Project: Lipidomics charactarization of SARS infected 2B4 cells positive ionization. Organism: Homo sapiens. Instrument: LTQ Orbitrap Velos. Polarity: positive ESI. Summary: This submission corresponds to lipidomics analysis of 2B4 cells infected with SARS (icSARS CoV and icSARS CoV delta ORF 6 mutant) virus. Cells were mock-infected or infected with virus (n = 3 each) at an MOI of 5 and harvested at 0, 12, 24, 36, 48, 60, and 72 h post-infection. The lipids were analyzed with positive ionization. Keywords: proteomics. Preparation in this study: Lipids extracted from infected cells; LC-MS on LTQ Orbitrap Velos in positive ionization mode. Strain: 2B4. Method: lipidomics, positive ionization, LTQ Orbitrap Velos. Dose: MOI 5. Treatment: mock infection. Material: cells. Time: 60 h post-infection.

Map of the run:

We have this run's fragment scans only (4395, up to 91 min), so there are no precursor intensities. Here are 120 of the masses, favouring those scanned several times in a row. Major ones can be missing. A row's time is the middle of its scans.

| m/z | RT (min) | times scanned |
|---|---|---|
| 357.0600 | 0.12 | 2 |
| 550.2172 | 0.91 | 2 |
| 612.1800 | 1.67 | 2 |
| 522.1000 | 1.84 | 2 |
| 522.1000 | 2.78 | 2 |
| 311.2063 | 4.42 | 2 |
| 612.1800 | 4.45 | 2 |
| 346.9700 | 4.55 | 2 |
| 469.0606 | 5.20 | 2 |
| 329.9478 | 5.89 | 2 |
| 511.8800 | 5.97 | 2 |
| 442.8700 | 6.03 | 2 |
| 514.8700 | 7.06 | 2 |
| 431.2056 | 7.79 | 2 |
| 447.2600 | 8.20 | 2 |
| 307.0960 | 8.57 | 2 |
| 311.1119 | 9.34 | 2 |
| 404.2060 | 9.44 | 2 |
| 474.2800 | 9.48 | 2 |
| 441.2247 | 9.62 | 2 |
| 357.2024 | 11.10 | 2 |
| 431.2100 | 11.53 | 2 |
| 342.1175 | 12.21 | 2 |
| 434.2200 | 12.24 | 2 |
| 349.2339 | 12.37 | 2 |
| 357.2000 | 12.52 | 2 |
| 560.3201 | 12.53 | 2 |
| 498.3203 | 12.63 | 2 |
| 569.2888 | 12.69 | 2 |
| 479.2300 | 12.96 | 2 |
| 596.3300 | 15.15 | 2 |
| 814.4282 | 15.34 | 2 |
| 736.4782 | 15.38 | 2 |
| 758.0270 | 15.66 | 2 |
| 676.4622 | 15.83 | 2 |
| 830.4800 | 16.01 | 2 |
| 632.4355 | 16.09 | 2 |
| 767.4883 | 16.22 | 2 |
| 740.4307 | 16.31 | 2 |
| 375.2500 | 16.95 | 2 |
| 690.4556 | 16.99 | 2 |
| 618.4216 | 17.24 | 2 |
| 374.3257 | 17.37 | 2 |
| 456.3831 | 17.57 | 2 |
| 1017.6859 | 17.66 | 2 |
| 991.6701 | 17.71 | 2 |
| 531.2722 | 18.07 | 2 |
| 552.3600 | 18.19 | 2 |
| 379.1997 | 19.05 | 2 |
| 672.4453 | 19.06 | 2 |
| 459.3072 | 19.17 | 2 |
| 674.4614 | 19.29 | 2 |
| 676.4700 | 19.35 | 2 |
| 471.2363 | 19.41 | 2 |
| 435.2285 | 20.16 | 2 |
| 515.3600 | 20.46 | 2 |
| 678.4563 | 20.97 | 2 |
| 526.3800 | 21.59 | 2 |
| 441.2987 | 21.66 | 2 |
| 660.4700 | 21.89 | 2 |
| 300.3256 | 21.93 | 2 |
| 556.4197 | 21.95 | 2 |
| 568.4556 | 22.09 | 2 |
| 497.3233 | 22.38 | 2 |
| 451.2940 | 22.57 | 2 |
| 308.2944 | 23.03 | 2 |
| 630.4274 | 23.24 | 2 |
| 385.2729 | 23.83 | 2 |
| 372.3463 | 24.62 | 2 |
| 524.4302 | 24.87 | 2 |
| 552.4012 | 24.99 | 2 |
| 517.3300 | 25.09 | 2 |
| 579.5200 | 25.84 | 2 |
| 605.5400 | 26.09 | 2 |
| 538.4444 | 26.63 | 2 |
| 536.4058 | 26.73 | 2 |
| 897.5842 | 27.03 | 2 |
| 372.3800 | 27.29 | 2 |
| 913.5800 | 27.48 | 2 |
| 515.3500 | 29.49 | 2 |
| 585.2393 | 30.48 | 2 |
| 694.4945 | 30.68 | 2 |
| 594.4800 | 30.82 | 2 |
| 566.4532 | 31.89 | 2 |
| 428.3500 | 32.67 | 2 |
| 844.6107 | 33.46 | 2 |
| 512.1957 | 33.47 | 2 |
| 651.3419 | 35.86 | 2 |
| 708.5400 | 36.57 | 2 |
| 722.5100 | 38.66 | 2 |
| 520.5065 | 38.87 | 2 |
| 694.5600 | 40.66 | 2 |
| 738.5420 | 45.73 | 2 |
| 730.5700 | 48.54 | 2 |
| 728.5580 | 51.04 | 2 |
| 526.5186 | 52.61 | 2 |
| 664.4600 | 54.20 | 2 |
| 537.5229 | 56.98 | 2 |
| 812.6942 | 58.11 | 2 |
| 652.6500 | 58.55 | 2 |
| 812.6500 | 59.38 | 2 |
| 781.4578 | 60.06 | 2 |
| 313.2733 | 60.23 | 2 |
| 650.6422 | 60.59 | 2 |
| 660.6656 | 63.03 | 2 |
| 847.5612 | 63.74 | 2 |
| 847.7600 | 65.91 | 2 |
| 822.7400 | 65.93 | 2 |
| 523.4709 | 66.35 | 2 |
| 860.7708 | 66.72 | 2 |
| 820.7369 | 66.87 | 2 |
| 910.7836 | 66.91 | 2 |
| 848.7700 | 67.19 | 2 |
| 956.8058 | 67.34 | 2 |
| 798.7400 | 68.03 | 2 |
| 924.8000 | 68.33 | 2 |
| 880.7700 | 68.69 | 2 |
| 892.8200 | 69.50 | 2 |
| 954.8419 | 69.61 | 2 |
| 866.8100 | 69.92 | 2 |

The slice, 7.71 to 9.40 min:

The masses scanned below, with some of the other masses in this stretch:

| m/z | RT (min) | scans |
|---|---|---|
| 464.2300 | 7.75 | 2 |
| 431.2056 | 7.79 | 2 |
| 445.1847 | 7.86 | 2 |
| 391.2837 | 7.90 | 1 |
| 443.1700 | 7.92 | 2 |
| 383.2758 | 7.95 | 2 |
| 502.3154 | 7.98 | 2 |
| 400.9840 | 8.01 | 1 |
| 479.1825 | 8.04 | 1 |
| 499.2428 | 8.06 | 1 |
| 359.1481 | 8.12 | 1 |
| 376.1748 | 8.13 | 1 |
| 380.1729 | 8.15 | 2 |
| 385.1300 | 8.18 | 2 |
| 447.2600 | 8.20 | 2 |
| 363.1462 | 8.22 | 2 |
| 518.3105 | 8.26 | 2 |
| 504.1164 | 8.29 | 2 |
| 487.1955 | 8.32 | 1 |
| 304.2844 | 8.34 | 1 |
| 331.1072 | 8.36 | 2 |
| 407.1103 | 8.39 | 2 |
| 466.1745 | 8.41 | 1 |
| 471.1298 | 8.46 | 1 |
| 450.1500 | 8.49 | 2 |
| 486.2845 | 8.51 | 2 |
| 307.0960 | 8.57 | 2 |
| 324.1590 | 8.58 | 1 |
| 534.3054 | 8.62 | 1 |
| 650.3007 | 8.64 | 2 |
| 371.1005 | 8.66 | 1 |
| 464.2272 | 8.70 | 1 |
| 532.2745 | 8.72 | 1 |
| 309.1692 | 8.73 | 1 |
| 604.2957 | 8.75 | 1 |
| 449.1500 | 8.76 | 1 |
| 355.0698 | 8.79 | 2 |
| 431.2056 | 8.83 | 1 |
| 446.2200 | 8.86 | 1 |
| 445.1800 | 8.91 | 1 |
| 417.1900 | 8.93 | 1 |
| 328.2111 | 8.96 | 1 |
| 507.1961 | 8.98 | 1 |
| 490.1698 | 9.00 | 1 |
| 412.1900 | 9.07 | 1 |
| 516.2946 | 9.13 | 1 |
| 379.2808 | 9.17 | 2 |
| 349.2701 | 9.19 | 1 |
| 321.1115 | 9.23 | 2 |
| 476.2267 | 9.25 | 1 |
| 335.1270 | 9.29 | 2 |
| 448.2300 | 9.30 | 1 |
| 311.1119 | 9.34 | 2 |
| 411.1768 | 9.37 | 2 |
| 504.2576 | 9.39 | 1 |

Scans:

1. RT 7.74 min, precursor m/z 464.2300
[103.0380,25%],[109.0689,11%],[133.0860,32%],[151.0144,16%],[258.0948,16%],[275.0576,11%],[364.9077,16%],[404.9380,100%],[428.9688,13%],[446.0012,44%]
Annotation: Fragments with one fitting formula: 133.0860 C6H13O3+, 103.0380 C4H7O3+. Commonly read as 133.0860 (polyethylene glycol unit), though other structures fit. No confident formula. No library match.

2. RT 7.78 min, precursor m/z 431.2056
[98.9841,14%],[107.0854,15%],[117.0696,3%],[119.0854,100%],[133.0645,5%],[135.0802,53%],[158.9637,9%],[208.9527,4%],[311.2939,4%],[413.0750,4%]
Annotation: The ion is C24H31O7+.
Fragment ions:
  107.0854 = C8H11+
  119.0854 = C9H11+
  133.0645 = C9H9O+
  135.0802 = C9H11O+

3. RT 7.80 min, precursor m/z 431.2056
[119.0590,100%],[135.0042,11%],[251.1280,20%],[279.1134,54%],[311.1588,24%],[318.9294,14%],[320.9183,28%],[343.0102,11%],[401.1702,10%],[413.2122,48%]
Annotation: The ion is C24H31O7+. A better scan would help confirm this. Much of the strong signal is not assigned to this ion.

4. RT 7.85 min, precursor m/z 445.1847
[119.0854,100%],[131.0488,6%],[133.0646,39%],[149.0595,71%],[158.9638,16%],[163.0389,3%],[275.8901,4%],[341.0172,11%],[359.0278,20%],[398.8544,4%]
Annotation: C24H29O8+; most likely C24H28O8 as [M+H]+. No structure assigned.
Fragment ions:
  119.0854 = C9H11+
  131.0488 = C9H7O+
  133.0646 = C9H9O+
  149.0595 = C9H9O2+

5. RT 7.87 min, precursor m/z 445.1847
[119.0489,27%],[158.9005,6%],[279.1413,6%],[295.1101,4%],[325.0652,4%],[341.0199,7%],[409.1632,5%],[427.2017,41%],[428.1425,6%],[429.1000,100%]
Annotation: The ion is C24H29O8+. A better scan would help confirm this. Much of the strong signal is not assigned to this ion.

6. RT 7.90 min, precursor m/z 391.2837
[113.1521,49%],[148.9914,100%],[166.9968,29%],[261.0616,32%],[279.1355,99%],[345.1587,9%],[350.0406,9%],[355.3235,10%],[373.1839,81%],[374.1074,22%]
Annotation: Tentative composition C24H39O4+. A better scan would help confirm this. Much of the strong signal is not assigned to this ion.

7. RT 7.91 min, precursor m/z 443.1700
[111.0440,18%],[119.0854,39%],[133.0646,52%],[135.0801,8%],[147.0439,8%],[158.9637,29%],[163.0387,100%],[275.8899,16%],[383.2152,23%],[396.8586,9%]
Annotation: Fragments with one fitting formula: 119.0854 C9H11+, 111.0440 C6H7O2+. Ranked ion formulas (unconfirmed): C24H27O8+, score 0.27. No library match.

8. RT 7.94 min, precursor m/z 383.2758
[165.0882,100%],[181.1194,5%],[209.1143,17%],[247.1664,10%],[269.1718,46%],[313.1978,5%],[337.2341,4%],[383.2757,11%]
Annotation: Ranked ion formulas (unconfirmed): C20H40NaO5+, score 0.09. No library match.

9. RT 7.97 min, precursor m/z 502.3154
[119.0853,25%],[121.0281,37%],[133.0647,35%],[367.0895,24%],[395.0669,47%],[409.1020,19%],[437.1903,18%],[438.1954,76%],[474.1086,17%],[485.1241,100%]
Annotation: Fragments with one fitting formula: 119.0853 C9H11+. No confident formula. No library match.

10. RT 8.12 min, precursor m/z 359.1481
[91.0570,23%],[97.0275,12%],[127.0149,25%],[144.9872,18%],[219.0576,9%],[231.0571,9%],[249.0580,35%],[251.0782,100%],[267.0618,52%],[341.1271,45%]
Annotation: Tentative composition C20H23O6+. A better scan would help confirm this. Much of the strong signal is not assigned to this ion.

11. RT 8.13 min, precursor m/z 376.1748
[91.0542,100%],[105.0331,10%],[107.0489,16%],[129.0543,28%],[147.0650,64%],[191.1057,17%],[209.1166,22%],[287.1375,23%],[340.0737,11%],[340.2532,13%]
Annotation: Tentative composition C20H26NO6+.
Fragment ions:
  91.0542 = C7H7+
  105.0331 = C7H5O+
  107.0489 = C7H7O+
  129.0543 = C6H9O3+
  147.0650 = C6H11O4+
  191.1057 = C12H15O2+
  209.1166 = C12H17O3+
  287.1375 = C13H21NO6+•

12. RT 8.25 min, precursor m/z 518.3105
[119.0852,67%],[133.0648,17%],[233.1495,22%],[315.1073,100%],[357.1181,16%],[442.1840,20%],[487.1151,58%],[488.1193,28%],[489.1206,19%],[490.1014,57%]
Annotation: Fragments with one fitting formula: 119.0852 C9H11+. No confident formula. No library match.

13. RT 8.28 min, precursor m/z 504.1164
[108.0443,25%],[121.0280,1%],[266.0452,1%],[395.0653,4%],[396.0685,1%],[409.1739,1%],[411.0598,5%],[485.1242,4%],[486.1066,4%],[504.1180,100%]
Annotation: Losses from the precursor: H2O to 486.1066. Fragments with one fitting formula: 108.0443 C6H6NO+. Ranked ion formulas (unconfirmed): C29H18N3O6+, score 0.11. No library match.

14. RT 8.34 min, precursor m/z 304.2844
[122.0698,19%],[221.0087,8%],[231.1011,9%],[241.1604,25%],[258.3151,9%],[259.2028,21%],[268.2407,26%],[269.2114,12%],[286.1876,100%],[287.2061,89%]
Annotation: The ion is C17H38NO3+. A better scan would help confirm this. Much of the strong signal is not assigned to this ion.

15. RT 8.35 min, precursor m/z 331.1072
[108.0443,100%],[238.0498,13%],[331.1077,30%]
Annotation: C20H15N2O3+; most likely C20H14N2O3 as [M+H]+. No structure assigned.
Fragment ions:
  108.0443 = C6H6NO+
  238.0498 = C14H8NO3+
  331.1077 = C20H15N2O3+ (precursor)

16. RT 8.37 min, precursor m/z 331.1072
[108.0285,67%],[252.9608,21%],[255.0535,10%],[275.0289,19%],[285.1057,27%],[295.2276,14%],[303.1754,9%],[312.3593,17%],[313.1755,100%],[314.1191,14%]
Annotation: Tentative composition C20H15N2O3+. A better scan would help confirm this. Much of the strong signal is not assigned to this ion.

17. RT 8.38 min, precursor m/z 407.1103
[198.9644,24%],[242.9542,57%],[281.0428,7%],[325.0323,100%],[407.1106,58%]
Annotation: Ranked ion formulas (unconfirmed): C15H23N2O9S+, score 0.31; C18H20ClN4O5+, score 0.12. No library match.

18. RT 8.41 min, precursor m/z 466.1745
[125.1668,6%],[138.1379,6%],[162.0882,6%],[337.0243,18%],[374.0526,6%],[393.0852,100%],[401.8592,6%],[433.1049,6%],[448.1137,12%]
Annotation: Ranked ion formulas (unconfirmed): C28H24N3O4+, score 0.20. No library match.

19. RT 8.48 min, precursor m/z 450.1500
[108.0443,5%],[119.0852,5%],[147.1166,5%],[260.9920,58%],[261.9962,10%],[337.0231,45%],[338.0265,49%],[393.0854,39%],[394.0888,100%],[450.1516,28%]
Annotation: Losses from the precursor: C4H8 to 394.0888. Fragments with one fitting formula: 147.1166 C11H15+, 119.0852 C9H11+, 108.0443 C6H6NO+. No confident formula. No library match.

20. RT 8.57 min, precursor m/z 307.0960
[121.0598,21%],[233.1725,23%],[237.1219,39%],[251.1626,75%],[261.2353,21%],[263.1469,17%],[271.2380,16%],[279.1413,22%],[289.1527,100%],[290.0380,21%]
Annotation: The ion is C19H15O4+. A better scan would help confirm this. Much of the strong signal is not assigned to this ion.

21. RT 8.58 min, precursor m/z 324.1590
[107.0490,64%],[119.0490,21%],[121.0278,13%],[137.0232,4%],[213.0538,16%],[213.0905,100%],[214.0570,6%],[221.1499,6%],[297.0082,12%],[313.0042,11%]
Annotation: C20H22NO3+; most likely C20H18O3 as [M+NH4]+. No structure assigned.
Fragment ions:
  107.0490 = C7H7O+
  119.0490 = C8H7O+
  121.0278 = C7H5O2+
  137.0232 = C7H5O3+
  213.0538 = C13H9O3+
  213.0905 = C14H13O2+

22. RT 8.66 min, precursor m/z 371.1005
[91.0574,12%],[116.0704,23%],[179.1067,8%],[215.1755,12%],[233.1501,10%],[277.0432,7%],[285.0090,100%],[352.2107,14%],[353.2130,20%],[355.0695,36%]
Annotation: Fragments with one fitting formula: 116.0704 C5H10NO2+. No confident formula. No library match.

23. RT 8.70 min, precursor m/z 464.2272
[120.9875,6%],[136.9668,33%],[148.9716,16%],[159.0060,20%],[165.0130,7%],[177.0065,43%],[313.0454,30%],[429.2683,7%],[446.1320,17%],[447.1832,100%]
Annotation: Tentative composition C24H34NO8+. A better scan would help confirm this. Much of the strong signal is not assigned to this ion.

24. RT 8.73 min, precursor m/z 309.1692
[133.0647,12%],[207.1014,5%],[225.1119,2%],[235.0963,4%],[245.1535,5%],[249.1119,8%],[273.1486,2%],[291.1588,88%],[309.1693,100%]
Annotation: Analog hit: 4-O-methylolivetolcarboxylic acid | CCCCCc1cc(OC)cc(O)c1C(=O)O | [M+H]+ | delta +70.0419 | +C4H6O. 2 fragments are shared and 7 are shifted. Formula C17H24O5, [M+H]+. The scaffold is a hypothesis.
Fragment ions:
  133.0647 = C9H9O+
  207.1014 = C12H15O3+
  235.0963 = C13H15O4+
  249.1119 = C14H17O4+
  273.1486 = C17H21O3+
  291.1588 = C17H23O4+
  309.1693 = C17H25O5+ (precursor)

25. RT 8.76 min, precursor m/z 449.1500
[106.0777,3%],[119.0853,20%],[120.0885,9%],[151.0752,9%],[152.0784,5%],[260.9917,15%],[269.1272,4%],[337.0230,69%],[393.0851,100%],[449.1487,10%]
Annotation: Tentative composition C19H31O8P2+. A better scan would help confirm this.
Possible structures for C19H30O8P2 [M+H]+ (probability):
  CC(C)(C)c1ccc(OP2(=O)OCC3(COP(=O)(O)OC3)CO2)c(C(C)(C)C)c1, p=0.32
  not listed, p=0.68
Fragment ions:
  119.0853 = C9H11+
  151.0752 = C9H11O2+
  260.9917 = C5H11O8P2+
  337.0230 = C11H15O8P2+
  393.0851 = C15H23O8P2+
  449.1487 = C19H31O8P2+ (precursor)

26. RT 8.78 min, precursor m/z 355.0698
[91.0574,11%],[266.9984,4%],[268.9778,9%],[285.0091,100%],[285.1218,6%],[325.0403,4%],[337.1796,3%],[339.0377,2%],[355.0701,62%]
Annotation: Reads as siloxane background ion.

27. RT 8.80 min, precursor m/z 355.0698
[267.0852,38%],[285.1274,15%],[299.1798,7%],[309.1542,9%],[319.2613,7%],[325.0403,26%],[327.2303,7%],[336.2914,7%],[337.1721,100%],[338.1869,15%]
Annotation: Reads as siloxane background ion. A better scan would help confirm this.

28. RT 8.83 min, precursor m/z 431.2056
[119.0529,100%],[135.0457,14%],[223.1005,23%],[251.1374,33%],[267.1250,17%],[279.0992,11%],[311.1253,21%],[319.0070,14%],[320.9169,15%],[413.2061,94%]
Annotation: The ion is C24H31O7+. A better scan would help confirm this. Much of the strong signal is not assigned to this ion.

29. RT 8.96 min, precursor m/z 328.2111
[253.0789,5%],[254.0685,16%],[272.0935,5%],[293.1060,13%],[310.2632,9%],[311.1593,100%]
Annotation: Tentative composition C17H30NO5+. A better scan would help confirm this. Much of the strong signal is not assigned to this ion.

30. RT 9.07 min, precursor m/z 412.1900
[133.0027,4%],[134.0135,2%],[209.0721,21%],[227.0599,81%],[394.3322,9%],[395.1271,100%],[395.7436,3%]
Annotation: Tentative composition C21H31ClNO5+. A better scan would help confirm this. Much of the strong signal is not assigned to this ion.

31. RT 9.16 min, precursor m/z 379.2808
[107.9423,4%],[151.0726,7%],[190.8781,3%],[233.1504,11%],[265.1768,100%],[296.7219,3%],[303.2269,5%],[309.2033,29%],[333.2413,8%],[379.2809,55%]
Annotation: Ranked ion formulas (unconfirmed): C21H40NaO4+, score 0.18. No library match.

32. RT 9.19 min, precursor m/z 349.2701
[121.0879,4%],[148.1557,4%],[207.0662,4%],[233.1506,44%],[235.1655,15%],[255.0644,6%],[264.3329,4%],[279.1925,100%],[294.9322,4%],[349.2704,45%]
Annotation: Ranked ion formulas (unconfirmed): C20H38NaO3+, score 0.11. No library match.

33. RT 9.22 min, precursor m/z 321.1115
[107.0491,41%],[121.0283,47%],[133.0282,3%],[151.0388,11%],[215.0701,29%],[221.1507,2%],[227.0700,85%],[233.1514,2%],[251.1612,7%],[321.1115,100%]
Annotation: C20H17O4+; most likely C20H16O4 as [M+H]+. No structure assigned.
Fragment ions:
  107.0491 = C7H7O+
  121.0283 = C7H5O2+
  151.0388 = C8H7O3+
  215.0701 = C13H11O3+
  227.0700 = C14H11O3+
  321.1115 = C20H17O4+ (precursor)

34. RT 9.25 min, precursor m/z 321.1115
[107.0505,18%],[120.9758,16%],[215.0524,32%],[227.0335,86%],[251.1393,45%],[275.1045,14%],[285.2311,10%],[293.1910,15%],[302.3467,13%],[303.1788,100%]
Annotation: The ion is C20H17O4+. A better scan would help confirm this. Much of the strong signal is not assigned to this ion.

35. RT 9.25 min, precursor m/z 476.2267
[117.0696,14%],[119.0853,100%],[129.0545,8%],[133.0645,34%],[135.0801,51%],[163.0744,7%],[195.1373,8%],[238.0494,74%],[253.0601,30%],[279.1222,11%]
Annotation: Fragments with one fitting formula: 129.0545 C6H9O3+, 119.0853 C9H11+, 117.0696 C9H9+. No confident formula. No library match.

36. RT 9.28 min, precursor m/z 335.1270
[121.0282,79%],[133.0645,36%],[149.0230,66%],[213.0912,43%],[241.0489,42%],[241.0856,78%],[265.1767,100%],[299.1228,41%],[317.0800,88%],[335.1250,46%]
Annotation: Tentative composition C21H19O4+.
Fragment ions:
  121.0282 = C7H5O2+
  133.0645 = C9H9O+
  149.0230 = C8H5O3+
  213.0912 = C14H13O2+
  241.0489 = C14H9O4+
  241.0856 = C15H13O3+
  335.1250 = C21H19O4+ (precursor)

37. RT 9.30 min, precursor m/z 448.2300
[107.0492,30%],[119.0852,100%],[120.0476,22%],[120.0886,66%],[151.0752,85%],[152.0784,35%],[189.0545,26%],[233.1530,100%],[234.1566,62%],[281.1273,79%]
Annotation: C24H34NO7+; most likely C24H30O7 as [M+NH4]+. No structure assigned. A better scan would help confirm this.
Fragment ions:
  107.0492 = C7H7O+
  119.0852 = C9H11+
  151.0752 = C9H11O2+
  189.0545 = C11H9O3+
  233.1530 = C15H21O2+

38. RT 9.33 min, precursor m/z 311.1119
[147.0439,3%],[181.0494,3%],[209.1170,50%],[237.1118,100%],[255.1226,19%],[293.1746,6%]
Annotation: C15H19O7+; most likely C15H18O7 as [M+H]+. No structure assigned. A better scan would help confirm this.
Fragment ions:
  209.1170 = C12H17O3+
  237.1118 = C13H17O4+
  255.1226 = C13H19O5+

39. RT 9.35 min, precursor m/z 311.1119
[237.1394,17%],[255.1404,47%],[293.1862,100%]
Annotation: The ion is C15H19O7+. A better scan would help confirm this. Much of the strong signal is not assigned to this ion.

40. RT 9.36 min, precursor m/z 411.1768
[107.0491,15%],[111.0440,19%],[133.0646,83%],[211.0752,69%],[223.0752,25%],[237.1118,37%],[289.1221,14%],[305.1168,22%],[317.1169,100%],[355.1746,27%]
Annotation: Fragments with one fitting formula: 111.0440 C6H7O2+, 107.0491 C7H7O+. No confident formula. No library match.

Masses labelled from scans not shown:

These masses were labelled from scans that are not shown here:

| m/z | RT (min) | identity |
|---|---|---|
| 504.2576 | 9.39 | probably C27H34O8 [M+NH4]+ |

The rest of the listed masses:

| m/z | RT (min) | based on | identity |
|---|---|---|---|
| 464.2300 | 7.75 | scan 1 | no label |
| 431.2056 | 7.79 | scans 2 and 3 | C24H31O7+ |
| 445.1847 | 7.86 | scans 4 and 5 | probably C24H28O8 [M+H]+ |
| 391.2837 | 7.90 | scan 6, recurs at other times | tentatively C24H39O4+ (the spectrum may be mixed) (perhaps background, or a peak's tail) |
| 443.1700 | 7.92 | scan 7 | no label |
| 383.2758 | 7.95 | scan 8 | no label |
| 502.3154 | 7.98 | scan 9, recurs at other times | no label (perhaps background, or a peak's tail) |
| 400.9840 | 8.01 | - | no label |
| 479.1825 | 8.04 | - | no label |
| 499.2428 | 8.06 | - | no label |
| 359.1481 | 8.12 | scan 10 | tentatively C20H23O6+ (the spectrum may be mixed) |
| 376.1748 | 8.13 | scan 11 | tentatively C20H26NO6+ |
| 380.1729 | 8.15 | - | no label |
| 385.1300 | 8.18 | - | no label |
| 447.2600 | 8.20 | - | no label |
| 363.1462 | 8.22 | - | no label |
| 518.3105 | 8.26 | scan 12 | no label |
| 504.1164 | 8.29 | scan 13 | no label |
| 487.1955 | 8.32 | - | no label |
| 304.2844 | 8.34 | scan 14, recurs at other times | probably C17H38NO3+ (the spectrum may be mixed) (perhaps background, or a peak's tail) |
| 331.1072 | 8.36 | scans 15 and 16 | probably C20H14N2O3 [M+H]+ |
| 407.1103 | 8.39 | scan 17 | no label |
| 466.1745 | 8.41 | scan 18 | no label |
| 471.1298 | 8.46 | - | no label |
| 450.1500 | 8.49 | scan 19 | no label |
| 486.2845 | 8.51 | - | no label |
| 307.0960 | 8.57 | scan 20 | probably C19H15O4+ (the spectrum may be mixed) |
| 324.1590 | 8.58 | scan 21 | probably C20H18O3 [M+NH4]+ |
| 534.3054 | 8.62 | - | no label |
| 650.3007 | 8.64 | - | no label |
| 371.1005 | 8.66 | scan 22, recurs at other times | no label (perhaps background, or a peak's tail) |
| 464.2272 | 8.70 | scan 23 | tentatively C24H34NO8+ (the spectrum may be mixed) |
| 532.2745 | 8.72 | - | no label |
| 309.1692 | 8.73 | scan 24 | probably C17H24O5 [M+H]+ |
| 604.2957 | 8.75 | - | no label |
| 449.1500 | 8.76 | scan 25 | tentatively C19H31O8P2+ |
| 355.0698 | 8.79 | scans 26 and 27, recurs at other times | probably a siloxane background ion (perhaps background, or a peak's tail) |
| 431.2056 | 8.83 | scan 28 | probably C24H31O7+ (the spectrum may be mixed) |
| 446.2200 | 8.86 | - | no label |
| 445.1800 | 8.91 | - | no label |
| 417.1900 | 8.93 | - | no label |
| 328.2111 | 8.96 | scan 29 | tentatively C17H30NO5+ (the spectrum may be mixed) |
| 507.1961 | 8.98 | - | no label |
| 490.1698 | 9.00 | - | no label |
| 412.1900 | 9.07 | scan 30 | tentatively C21H31ClNO5+ (the spectrum may be mixed) |
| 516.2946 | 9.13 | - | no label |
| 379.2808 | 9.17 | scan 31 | no label |
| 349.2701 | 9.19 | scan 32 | no label |
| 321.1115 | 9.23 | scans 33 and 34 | probably C20H16O4 [M+H]+ |
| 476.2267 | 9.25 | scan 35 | no label |
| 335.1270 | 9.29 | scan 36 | tentatively C21H19O4+ |
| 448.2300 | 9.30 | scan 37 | probably C24H30O7 [M+NH4]+ |
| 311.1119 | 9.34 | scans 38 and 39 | probably C15H18O7 [M+H]+ |
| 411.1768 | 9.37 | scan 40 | no label |